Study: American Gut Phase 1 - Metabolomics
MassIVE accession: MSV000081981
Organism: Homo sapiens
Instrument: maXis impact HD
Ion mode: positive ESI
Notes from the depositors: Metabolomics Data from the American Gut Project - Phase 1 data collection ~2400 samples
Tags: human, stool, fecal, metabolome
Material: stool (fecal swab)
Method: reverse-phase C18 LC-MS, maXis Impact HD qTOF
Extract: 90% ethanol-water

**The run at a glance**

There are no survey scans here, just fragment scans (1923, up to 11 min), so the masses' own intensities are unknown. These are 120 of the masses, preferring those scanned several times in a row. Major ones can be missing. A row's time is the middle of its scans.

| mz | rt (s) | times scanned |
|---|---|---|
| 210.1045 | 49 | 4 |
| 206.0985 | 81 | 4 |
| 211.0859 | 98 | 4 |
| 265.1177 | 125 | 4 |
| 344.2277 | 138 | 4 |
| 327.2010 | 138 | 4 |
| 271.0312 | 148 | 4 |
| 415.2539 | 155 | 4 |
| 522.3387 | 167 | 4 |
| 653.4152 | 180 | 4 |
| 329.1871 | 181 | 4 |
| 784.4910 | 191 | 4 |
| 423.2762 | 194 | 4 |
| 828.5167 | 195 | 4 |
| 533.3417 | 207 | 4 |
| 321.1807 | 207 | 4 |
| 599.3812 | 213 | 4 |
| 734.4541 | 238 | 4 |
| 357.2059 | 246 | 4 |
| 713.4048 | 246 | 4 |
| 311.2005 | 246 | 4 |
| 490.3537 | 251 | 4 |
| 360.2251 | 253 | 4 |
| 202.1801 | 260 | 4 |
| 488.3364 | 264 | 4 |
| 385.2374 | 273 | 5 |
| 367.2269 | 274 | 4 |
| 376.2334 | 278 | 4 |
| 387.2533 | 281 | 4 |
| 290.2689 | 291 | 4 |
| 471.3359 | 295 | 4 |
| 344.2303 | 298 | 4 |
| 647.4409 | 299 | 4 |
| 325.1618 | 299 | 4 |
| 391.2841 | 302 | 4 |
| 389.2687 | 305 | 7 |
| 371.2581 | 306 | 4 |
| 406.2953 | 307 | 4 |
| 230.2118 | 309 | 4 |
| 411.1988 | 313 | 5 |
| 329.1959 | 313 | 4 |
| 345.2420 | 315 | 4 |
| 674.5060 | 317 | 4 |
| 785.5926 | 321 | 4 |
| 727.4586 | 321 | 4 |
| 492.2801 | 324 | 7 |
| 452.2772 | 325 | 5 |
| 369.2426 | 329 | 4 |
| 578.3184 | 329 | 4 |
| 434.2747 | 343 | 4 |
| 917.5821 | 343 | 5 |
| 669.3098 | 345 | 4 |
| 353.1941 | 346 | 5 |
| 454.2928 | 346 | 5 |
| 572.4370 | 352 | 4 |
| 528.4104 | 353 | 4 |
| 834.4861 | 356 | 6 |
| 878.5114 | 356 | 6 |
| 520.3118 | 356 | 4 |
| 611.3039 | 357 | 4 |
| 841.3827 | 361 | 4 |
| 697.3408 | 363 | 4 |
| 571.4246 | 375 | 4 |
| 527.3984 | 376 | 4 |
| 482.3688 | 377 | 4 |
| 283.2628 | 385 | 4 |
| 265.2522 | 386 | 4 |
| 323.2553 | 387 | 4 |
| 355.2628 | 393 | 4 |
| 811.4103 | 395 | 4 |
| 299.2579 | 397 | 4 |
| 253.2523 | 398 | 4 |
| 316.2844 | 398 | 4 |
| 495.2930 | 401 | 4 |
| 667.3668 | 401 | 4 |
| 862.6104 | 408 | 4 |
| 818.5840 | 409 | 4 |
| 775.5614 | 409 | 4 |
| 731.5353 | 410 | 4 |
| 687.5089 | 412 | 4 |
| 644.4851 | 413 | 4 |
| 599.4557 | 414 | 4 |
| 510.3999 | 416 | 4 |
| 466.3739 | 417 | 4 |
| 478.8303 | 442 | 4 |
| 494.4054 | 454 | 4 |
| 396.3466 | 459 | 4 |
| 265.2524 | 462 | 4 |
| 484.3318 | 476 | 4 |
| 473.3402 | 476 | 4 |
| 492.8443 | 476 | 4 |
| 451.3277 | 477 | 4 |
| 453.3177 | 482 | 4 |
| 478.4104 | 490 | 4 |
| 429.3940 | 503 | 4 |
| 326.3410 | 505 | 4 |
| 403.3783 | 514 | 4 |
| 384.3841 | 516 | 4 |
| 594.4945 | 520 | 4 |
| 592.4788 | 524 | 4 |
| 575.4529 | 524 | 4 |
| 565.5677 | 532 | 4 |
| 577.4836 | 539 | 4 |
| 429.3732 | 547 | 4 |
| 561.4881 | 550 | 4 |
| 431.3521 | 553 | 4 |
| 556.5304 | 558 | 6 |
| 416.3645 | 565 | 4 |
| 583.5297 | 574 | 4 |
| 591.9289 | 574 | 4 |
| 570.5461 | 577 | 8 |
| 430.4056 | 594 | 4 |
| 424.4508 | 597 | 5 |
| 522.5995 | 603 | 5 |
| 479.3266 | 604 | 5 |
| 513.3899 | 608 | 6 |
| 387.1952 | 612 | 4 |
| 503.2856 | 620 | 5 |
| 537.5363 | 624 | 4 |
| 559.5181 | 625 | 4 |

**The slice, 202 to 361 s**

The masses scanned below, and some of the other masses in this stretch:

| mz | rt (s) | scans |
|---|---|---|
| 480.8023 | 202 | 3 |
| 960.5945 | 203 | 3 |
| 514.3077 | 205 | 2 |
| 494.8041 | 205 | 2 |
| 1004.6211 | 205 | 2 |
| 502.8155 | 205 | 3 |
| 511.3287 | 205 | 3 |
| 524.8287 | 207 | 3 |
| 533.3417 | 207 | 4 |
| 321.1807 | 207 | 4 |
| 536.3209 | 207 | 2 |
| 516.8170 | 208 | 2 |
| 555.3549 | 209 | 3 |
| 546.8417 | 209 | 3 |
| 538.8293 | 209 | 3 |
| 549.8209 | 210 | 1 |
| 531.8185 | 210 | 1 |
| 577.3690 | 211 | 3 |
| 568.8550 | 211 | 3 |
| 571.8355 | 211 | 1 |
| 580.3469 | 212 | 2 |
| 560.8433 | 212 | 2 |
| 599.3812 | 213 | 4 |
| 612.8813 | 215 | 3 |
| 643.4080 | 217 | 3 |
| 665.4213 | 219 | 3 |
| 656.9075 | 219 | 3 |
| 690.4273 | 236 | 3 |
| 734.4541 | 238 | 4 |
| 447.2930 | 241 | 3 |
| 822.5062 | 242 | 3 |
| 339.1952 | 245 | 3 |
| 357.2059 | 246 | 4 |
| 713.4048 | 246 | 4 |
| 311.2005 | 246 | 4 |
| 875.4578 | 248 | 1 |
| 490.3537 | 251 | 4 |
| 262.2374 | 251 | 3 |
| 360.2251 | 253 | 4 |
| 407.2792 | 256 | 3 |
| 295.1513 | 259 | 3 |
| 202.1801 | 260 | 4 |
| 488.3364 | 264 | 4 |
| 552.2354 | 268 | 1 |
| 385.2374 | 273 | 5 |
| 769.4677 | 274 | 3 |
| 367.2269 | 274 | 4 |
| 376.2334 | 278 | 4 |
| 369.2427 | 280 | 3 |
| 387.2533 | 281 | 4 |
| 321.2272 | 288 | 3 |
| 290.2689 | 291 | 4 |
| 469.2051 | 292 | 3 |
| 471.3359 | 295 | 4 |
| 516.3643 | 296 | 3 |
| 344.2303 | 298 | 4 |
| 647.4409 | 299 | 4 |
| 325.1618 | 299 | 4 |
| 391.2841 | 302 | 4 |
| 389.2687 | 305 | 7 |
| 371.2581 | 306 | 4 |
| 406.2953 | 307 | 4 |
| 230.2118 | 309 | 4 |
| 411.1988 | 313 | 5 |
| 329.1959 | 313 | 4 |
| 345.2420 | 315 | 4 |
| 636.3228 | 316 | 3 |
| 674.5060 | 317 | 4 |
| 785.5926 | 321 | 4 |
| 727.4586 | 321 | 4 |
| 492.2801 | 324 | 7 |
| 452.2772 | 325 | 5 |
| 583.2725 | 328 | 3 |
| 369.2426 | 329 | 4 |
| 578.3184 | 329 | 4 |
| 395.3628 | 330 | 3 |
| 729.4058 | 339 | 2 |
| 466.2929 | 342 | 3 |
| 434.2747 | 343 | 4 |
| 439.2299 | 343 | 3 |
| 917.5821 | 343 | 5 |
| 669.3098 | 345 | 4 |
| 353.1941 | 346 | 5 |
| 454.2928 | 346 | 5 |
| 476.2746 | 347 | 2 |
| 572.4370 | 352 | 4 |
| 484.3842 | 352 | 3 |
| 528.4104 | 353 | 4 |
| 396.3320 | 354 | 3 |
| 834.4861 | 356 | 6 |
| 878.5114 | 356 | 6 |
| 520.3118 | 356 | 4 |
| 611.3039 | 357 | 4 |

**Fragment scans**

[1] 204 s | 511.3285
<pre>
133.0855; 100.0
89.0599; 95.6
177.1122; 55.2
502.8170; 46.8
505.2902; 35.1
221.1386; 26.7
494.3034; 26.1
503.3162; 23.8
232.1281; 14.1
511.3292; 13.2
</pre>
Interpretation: Tentative composition C28H47O8+. This scan alone may not settle the call. Estimated probability 0.53.

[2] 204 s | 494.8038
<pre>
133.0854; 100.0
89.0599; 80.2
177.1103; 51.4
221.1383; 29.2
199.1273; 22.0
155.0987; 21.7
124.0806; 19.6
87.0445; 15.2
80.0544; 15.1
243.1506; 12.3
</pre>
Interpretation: By mass alone: 89.0599 C4H9O2+, 87.0445 C4H7O2+.

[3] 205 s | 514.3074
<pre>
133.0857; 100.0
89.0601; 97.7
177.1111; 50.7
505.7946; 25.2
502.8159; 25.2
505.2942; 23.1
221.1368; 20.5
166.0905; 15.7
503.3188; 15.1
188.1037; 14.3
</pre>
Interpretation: By mass alone: 89.0601 C4H9O2+.

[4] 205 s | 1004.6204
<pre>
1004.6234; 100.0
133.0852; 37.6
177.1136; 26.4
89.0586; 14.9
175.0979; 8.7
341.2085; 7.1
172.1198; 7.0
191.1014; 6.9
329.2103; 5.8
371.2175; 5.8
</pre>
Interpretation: Tentative composition C44H94NO23+. This scan alone may not settle the call. Estimated probability 0.73.

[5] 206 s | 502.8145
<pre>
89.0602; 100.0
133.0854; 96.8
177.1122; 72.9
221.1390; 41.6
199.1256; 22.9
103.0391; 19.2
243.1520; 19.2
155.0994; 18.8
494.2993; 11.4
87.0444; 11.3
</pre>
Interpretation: By mass alone: 103.0391 C4H7O3+, 89.0602 C4H9O2+, 87.0444 C4H7O2+.

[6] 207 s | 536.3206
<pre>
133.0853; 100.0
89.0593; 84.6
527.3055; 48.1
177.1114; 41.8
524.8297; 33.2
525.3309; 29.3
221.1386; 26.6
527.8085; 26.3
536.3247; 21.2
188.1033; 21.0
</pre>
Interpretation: By mass alone: 89.0593 C4H9O2+.

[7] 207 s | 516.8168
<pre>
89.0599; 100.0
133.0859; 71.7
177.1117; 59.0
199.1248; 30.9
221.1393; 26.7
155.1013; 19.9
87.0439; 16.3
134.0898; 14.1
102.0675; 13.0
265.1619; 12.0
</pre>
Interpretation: By mass alone: 89.0599 C4H9O2+, 87.0439 C4H7O2+.

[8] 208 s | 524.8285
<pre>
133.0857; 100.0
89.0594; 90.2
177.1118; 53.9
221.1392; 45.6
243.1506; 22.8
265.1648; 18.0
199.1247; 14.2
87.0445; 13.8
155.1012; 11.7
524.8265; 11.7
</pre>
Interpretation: By mass alone: 89.0594 C4H9O2+, 87.0445 C4H7O2+.

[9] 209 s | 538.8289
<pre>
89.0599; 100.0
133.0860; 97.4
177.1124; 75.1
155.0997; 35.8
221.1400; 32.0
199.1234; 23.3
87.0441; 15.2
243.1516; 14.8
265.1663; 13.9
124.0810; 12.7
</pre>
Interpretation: By mass alone: 89.0599 C4H9O2+, 87.0441 C4H7O2+.

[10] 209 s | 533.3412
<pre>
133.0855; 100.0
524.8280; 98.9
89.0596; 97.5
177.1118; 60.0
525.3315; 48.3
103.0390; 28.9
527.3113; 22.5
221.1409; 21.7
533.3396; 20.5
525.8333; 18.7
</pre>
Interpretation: By mass alone: 103.0390 C4H7O3+, 89.0596 C4H9O2+.

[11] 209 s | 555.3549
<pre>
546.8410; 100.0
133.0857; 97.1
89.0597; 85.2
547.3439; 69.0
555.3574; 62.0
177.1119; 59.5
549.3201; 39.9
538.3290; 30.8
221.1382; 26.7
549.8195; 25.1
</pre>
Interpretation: Neutral losses: NH3 to 538.3290. By mass alone: 89.0597 C4H9O2+.

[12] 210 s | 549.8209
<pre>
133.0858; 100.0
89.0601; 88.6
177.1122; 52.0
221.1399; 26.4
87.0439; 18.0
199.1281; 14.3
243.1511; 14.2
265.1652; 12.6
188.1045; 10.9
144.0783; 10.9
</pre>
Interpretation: By mass alone: 89.0601 C4H9O2+, 87.0439 C4H7O2+.

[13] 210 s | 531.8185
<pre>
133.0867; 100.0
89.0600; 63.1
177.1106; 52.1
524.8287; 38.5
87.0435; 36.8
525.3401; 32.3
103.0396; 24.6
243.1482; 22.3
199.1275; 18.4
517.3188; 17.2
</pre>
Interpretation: By mass alone: 89.0600 C4H9O2+, 87.0435 C4H7O2+.

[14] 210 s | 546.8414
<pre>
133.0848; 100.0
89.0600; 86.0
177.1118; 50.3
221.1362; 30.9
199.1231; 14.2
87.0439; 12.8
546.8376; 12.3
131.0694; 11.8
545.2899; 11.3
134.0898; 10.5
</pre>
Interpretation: By mass alone: 89.0600 C4H9O2+, 87.0439 C4H7O2+.

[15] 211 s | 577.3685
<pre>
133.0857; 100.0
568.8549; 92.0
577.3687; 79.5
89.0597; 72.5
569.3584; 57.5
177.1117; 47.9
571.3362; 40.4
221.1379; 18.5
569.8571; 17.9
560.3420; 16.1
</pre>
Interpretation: Neutral losses: NH3 to 560.3420. By mass alone: 89.0597 C4H9O2+.

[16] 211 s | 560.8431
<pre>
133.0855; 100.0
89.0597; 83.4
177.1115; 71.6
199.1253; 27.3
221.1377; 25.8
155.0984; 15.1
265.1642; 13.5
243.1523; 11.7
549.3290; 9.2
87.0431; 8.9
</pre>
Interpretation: By mass alone: 89.0597 C4H9O2+.

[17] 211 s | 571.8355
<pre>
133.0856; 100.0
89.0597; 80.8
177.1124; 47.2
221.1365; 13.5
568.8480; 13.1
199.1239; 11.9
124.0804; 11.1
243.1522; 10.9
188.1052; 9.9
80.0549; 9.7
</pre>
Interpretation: By mass alone: 89.0597 C4H9O2+.

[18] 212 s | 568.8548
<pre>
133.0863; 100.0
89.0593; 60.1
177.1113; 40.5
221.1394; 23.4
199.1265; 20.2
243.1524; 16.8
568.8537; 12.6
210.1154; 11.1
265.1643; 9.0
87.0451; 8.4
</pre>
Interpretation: By mass alone: 89.0593 C4H9O2+.

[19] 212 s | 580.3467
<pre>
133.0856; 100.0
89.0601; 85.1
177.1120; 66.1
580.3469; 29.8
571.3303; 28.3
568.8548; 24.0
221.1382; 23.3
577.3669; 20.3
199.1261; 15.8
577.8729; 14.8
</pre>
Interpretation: By mass alone: 89.0601 C4H9O2+. Tentative formulas, best first: C31H50NO9+, score 0.32.

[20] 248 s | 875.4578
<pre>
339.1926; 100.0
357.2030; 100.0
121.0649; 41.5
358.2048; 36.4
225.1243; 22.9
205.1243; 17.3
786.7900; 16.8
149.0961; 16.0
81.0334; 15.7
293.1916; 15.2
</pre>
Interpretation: By mass alone: 149.0961 C10H13O+, 121.0649 C8H9O+, 81.0334 C5H5O+.

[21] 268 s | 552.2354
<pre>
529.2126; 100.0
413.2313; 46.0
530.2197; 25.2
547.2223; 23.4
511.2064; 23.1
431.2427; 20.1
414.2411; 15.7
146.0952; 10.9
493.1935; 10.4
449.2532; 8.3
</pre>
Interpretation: No confident match or formula.

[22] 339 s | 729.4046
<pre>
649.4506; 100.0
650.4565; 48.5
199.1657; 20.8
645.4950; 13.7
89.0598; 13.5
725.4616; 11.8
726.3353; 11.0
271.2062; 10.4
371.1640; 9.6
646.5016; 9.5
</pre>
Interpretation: By mass alone: 89.0598 C4H9O2+.

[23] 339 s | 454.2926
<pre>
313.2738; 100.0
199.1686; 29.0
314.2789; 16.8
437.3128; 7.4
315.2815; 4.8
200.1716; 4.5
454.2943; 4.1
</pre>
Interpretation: LPE 16:0, C21H44NO7P, [M+H]+; lysophosphatidylethanolamine by its class-specific fragments.

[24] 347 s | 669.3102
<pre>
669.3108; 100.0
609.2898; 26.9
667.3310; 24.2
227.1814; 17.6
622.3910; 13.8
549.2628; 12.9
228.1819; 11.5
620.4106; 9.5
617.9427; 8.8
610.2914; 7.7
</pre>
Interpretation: Neutral losses: C2H4O2 to 609.2898. Tentative composition C31H50NaO14+. This scan alone may not settle the call.

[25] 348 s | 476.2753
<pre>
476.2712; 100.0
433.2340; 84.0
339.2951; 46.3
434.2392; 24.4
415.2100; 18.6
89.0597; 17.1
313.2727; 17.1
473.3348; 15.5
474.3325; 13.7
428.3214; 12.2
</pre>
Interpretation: Comes out with scan 23, and together they fit one molecule, C21H44NO7P, as [M+H]+ there and [M+Na]+ here. So this ion is probably C21H44NNaO7P+.

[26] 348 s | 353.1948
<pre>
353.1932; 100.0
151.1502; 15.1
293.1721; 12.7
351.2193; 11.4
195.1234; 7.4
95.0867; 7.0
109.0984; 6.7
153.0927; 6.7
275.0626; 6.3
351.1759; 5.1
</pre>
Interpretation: Tentative composition C17H30NaO6+. This scan alone may not settle the call.

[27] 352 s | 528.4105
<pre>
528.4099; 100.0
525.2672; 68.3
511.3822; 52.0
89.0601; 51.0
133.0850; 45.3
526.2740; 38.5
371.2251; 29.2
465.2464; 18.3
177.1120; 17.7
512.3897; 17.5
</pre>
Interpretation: Neutral losses: NH3 to 511.3822. Ion C26H58NO9+, likely [M+NH4]+ of C26H54O9; structure open.

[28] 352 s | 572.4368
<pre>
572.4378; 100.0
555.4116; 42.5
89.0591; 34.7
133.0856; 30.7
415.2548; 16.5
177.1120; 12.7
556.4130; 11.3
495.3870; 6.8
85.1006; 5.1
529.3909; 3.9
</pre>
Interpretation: Neutral losses: NH3 to 555.4116. [M+NH4]+ of C28H58O10; a weak lead is CCCCCCCCCCOCCOCCOCCOCCOCCOCCOCCOCCOCCO or something close to it. Estimated probability 0.52. Class: Organooxygen compounds.

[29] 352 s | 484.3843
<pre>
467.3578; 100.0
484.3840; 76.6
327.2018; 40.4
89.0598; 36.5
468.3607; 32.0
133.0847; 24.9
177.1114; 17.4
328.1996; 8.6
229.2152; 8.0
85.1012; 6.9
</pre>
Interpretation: Neutral losses: NH3 to 467.3578. [M+NH4]+ of C24H50O8; a weak lead is CCCCCCCCCCOCCOCCOCCOCCOCCOCCOCCO or something close to it. Estimated probability 0.58. Class: Organooxygen compounds.

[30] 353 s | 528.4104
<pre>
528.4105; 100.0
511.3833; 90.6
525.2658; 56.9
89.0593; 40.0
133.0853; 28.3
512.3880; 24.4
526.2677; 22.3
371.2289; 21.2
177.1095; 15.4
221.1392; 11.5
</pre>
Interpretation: Neutral losses: NH3 to 511.3833. Ion C26H58NO9+, likely [M+NH4]+ of C26H54O9; structure open.

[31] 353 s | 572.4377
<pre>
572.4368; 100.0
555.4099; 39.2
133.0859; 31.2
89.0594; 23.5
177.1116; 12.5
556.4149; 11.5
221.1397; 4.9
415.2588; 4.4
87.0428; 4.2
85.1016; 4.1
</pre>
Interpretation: Neutral losses: NH3 to 555.4099. [M+NH4]+ of C28H58O10; a weak lead is CCCCCCCCCCOCCOCCOCCOCCOCCOCCOCCOCCOCCO or something close to it. Estimated probability 0.51. Class: Organooxygen compounds.

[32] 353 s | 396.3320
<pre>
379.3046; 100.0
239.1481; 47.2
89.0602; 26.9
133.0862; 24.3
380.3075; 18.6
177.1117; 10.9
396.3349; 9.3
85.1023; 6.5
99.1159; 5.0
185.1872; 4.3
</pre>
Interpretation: Neutral losses: NH3 to 379.3046. [M+NH4]+ of C20H42O6; a weak lead is 2-[2-[2-[2-(2-decoxyethoxy)ethoxy]ethoxy]ethoxy]ethanol, CCCCCCCCCCOCCOCCOCCOCCOCCO or something close to it. Estimated probability 0.51. Class: Organooxygen compounds.
Possible structures for C20H42O6 [M+NH4]+ (probability): 2-[2-[2-[2-(2-decoxyethoxy)ethoxy]ethoxy]ethoxy]ethanol, CCCCCCCCCCOCCOCCOCCOCCOCCO (35%) | CC(C)CCCCCCCOCCOCCOCCOCCOCCO (11%) | CCCCCCC(C)CCOCCOCCOCCOCCOCCO (5%) | CCCCC(C)CCCCOCCOCCOCCOCCOCCO (5%) | CCCCCCCC(C)COCCOCCOCCOCCOCCO (5%) | not listed (39%)

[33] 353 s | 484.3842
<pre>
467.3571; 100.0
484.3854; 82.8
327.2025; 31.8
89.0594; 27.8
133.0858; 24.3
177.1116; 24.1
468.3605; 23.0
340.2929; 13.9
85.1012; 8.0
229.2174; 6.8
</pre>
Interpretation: Neutral losses: NH3 to 467.3571. Ion C24H54NO8+, likely [M+NH4]+ of C24H50O8; structure open. This scan alone may not settle the call. Estimated probability 0.70.
Possible structures for C24H50O8 [M+NH4]+ (probability): CCCCCCCCCCOCCOCCOCCOCCOCCOCCOCCO (24%) | CCCCCCCCCCC(O)COCCOCCOCCOCCOCCOCCO (4%) | not listed (72%)

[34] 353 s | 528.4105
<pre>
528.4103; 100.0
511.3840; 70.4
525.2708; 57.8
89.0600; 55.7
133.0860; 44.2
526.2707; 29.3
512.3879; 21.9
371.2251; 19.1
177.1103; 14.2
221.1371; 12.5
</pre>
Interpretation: Neutral losses: NH3 to 511.3840. Ion C26H58NO9+, likely [M+NH4]+ of C26H54O9; structure open.

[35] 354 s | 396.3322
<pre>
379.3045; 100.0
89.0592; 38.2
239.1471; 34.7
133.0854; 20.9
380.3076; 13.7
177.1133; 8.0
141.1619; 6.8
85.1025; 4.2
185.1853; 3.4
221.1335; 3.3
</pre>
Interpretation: Neutral losses: NH3 to 379.3045. [M+NH4]+ of C20H42O6; a weak lead is 2-[2-[2-[2-(2-decoxyethoxy)ethoxy]ethoxy]ethoxy]ethanol, CCCCCCCCCCOCCOCCOCCOCCOCCO or something close to it. Estimated probability 0.52. Class: Organooxygen compounds. This scan alone may not settle the call.

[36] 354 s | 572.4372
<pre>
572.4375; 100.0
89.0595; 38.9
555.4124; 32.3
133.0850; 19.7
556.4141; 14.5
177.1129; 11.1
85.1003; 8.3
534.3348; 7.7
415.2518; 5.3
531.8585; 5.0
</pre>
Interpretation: Ion C28H62NO10+, likely [M+NH4]+ of C28H58O10; structure open. Estimated probability 0.75.
Possible structures for C28H58O10 [M+NH4]+ (probability): CCCCCCCCCCOCCOCCOCCOCCOCCOCCOCCOCCOCCO (38%) | not listed (62%)

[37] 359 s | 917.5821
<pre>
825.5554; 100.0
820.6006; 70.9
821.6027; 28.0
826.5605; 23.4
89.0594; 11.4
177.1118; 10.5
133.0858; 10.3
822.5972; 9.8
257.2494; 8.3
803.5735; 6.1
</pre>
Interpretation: By mass alone: 89.0594 C4H9O2+.

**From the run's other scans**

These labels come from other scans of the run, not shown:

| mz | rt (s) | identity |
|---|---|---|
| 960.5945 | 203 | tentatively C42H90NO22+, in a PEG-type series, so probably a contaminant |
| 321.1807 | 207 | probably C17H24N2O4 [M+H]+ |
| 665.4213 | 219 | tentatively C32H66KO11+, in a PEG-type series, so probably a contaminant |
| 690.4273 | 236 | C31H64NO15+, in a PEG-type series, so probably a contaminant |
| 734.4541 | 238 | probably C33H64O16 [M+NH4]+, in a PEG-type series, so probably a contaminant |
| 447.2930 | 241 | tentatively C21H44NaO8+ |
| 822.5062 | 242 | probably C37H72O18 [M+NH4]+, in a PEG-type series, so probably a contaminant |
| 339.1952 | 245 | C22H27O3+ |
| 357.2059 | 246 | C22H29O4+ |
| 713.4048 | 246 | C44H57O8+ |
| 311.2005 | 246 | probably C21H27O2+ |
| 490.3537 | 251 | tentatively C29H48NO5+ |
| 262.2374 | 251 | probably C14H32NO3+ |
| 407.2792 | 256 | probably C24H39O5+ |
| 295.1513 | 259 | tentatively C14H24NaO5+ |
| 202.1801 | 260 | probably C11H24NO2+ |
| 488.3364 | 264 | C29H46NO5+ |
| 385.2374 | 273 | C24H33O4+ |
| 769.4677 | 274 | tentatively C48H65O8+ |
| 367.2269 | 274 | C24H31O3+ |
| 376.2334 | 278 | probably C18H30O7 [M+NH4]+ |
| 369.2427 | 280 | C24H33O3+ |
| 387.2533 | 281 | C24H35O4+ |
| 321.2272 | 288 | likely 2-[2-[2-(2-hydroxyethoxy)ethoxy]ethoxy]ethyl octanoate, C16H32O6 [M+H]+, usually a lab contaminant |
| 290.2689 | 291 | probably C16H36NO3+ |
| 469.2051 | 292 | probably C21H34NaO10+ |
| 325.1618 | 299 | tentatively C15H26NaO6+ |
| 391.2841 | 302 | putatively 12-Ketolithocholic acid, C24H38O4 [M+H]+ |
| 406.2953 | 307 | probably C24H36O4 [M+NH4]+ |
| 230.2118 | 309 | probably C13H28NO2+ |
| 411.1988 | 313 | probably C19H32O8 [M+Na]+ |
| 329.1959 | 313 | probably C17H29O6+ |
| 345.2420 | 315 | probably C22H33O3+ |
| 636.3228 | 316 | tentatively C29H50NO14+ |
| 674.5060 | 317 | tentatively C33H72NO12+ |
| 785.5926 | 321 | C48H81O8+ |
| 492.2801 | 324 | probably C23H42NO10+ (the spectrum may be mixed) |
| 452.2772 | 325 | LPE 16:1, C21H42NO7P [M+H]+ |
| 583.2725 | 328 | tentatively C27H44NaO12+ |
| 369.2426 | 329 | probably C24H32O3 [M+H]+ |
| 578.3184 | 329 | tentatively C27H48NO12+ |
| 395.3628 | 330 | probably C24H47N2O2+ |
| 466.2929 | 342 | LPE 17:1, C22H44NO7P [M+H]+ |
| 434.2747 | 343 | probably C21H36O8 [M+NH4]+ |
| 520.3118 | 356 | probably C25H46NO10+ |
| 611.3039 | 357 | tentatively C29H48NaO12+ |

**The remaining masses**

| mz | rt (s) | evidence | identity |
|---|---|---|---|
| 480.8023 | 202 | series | probably a PEG-type polymer or detergent, one of a series 44.026 Da apart in neutral mass |
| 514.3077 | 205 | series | probably a PEG-type polymer or detergent, one of a series 44.026 Da apart in neutral mass |
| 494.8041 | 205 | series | probably a PEG-type polymer or detergent, one of a series 44.026 Da apart in neutral mass |
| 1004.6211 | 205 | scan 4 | tentatively C44H94NO23+, in a PEG-type series, so probably a contaminant |
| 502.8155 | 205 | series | probably a PEG-type polymer or detergent, one of a series 44.026 Da apart in neutral mass |
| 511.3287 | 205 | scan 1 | tentatively C28H47O8+, in a PEG-type series, so probably a contaminant |
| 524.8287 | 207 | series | probably a PEG-type polymer or detergent, one of a series 44.026 Da apart in neutral mass |
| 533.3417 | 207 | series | probably a PEG-type polymer or detergent, one of a series 44.026 Da apart in neutral mass |
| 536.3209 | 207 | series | probably a PEG-type polymer or detergent, one of a series 44.026 Da apart in neutral mass |
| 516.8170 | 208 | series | probably a PEG-type polymer or detergent, one of a series 44.026 Da apart in neutral mass |
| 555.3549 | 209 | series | probably a PEG-type polymer or detergent, one of a series 44.026 Da apart in neutral mass |
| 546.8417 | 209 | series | probably a PEG-type polymer or detergent, one of a series 44.026 Da apart in neutral mass |
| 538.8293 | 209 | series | probably a PEG-type polymer or detergent, one of a series 44.026 Da apart in neutral mass |
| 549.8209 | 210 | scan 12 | unknown |
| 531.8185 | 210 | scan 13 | unknown |
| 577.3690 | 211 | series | probably a PEG-type polymer or detergent, one of a series 44.026 Da apart in neutral mass |
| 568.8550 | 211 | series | probably a PEG-type polymer or detergent, one of a series 44.026 Da apart in neutral mass |
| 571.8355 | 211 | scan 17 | unknown |
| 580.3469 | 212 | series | probably a PEG-type polymer or detergent, one of a series 44.026 Da apart in neutral mass |
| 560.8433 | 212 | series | probably a PEG-type polymer or detergent, one of a series 44.026 Da apart in neutral mass |
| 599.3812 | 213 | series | probably a PEG-type polymer or detergent, one of a series 44.026 Da apart in neutral mass |
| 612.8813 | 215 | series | probably a PEG-type polymer or detergent, one of a series 44.026 Da apart in neutral mass |
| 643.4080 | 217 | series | probably a PEG-type polymer or detergent, one of a series 44.026 Da apart in neutral mass |
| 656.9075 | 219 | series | probably a PEG-type polymer or detergent, one of a series 44.026 Da apart in neutral mass |
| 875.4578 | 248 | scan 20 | unknown |
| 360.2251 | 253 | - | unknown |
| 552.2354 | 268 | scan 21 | unknown |
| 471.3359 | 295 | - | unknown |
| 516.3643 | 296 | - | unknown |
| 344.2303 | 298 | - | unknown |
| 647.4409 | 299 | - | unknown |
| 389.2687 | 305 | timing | probably [M+H]+ of the molecule that gives 406.2953 (C24H36O4) |
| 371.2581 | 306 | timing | probably [M+H-H2O]+ of the molecule that gives 406.2953 (C24H36O4) |
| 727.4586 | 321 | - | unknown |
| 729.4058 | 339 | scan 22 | unknown |
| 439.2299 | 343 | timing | probably [M+Na]+ of the molecule that gives 434.2747 (C21H36O8) |
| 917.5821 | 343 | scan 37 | unknown |
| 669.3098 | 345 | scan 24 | tentatively C31H50NaO14+ |
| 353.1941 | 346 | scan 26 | tentatively C17H30NaO6+ |
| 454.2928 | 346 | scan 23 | LPE 16:0, C21H44NO7P [M+H]+ |
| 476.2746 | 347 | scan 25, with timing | probably [M+Na]+ of the molecule that gives 454.2928 (LPE 16:0) |
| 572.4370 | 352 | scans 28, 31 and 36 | tentatively CCCCCCCCCCOCCOCCOCCOCCOCCOCCOCCOCCOCCO or an isomer, C28H58O10 [M+NH4]+, usually a lab contaminant |
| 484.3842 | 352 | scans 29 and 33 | tentatively CCCCCCCCCCOCCOCCOCCOCCOCCOCCOCCO or an isomer, C24H50O8 [M+NH4]+, usually a lab contaminant |
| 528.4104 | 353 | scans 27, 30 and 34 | probably C26H54O9 [M+NH4]+ |
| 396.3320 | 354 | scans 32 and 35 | tentatively 2-[2-[2-[2-(2-decoxyethoxy)ethoxy]ethoxy]ethoxy]ethanol or an isomer, C20H42O6 [M+NH4]+, usually a lab contaminant |
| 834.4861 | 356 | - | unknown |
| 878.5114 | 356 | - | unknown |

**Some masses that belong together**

- At 307 s, 3 masses probably come from one molecule, C24H36O4: 406.2953 [M+NH4]+, 389.2687 [M+H]+ and 371.2581 [M+H-H2O]+.
- At 343 s, 2 masses probably come from one molecule, C21H36O8: 434.2747 [M+NH4]+ and 439.2299 [M+Na]+.
- At 346 s, 2 masses probably come from one molecule, LPE 16:0 (C21H44NO7P): 454.2928 [M+H]+ and 476.2746 [M+Na]+.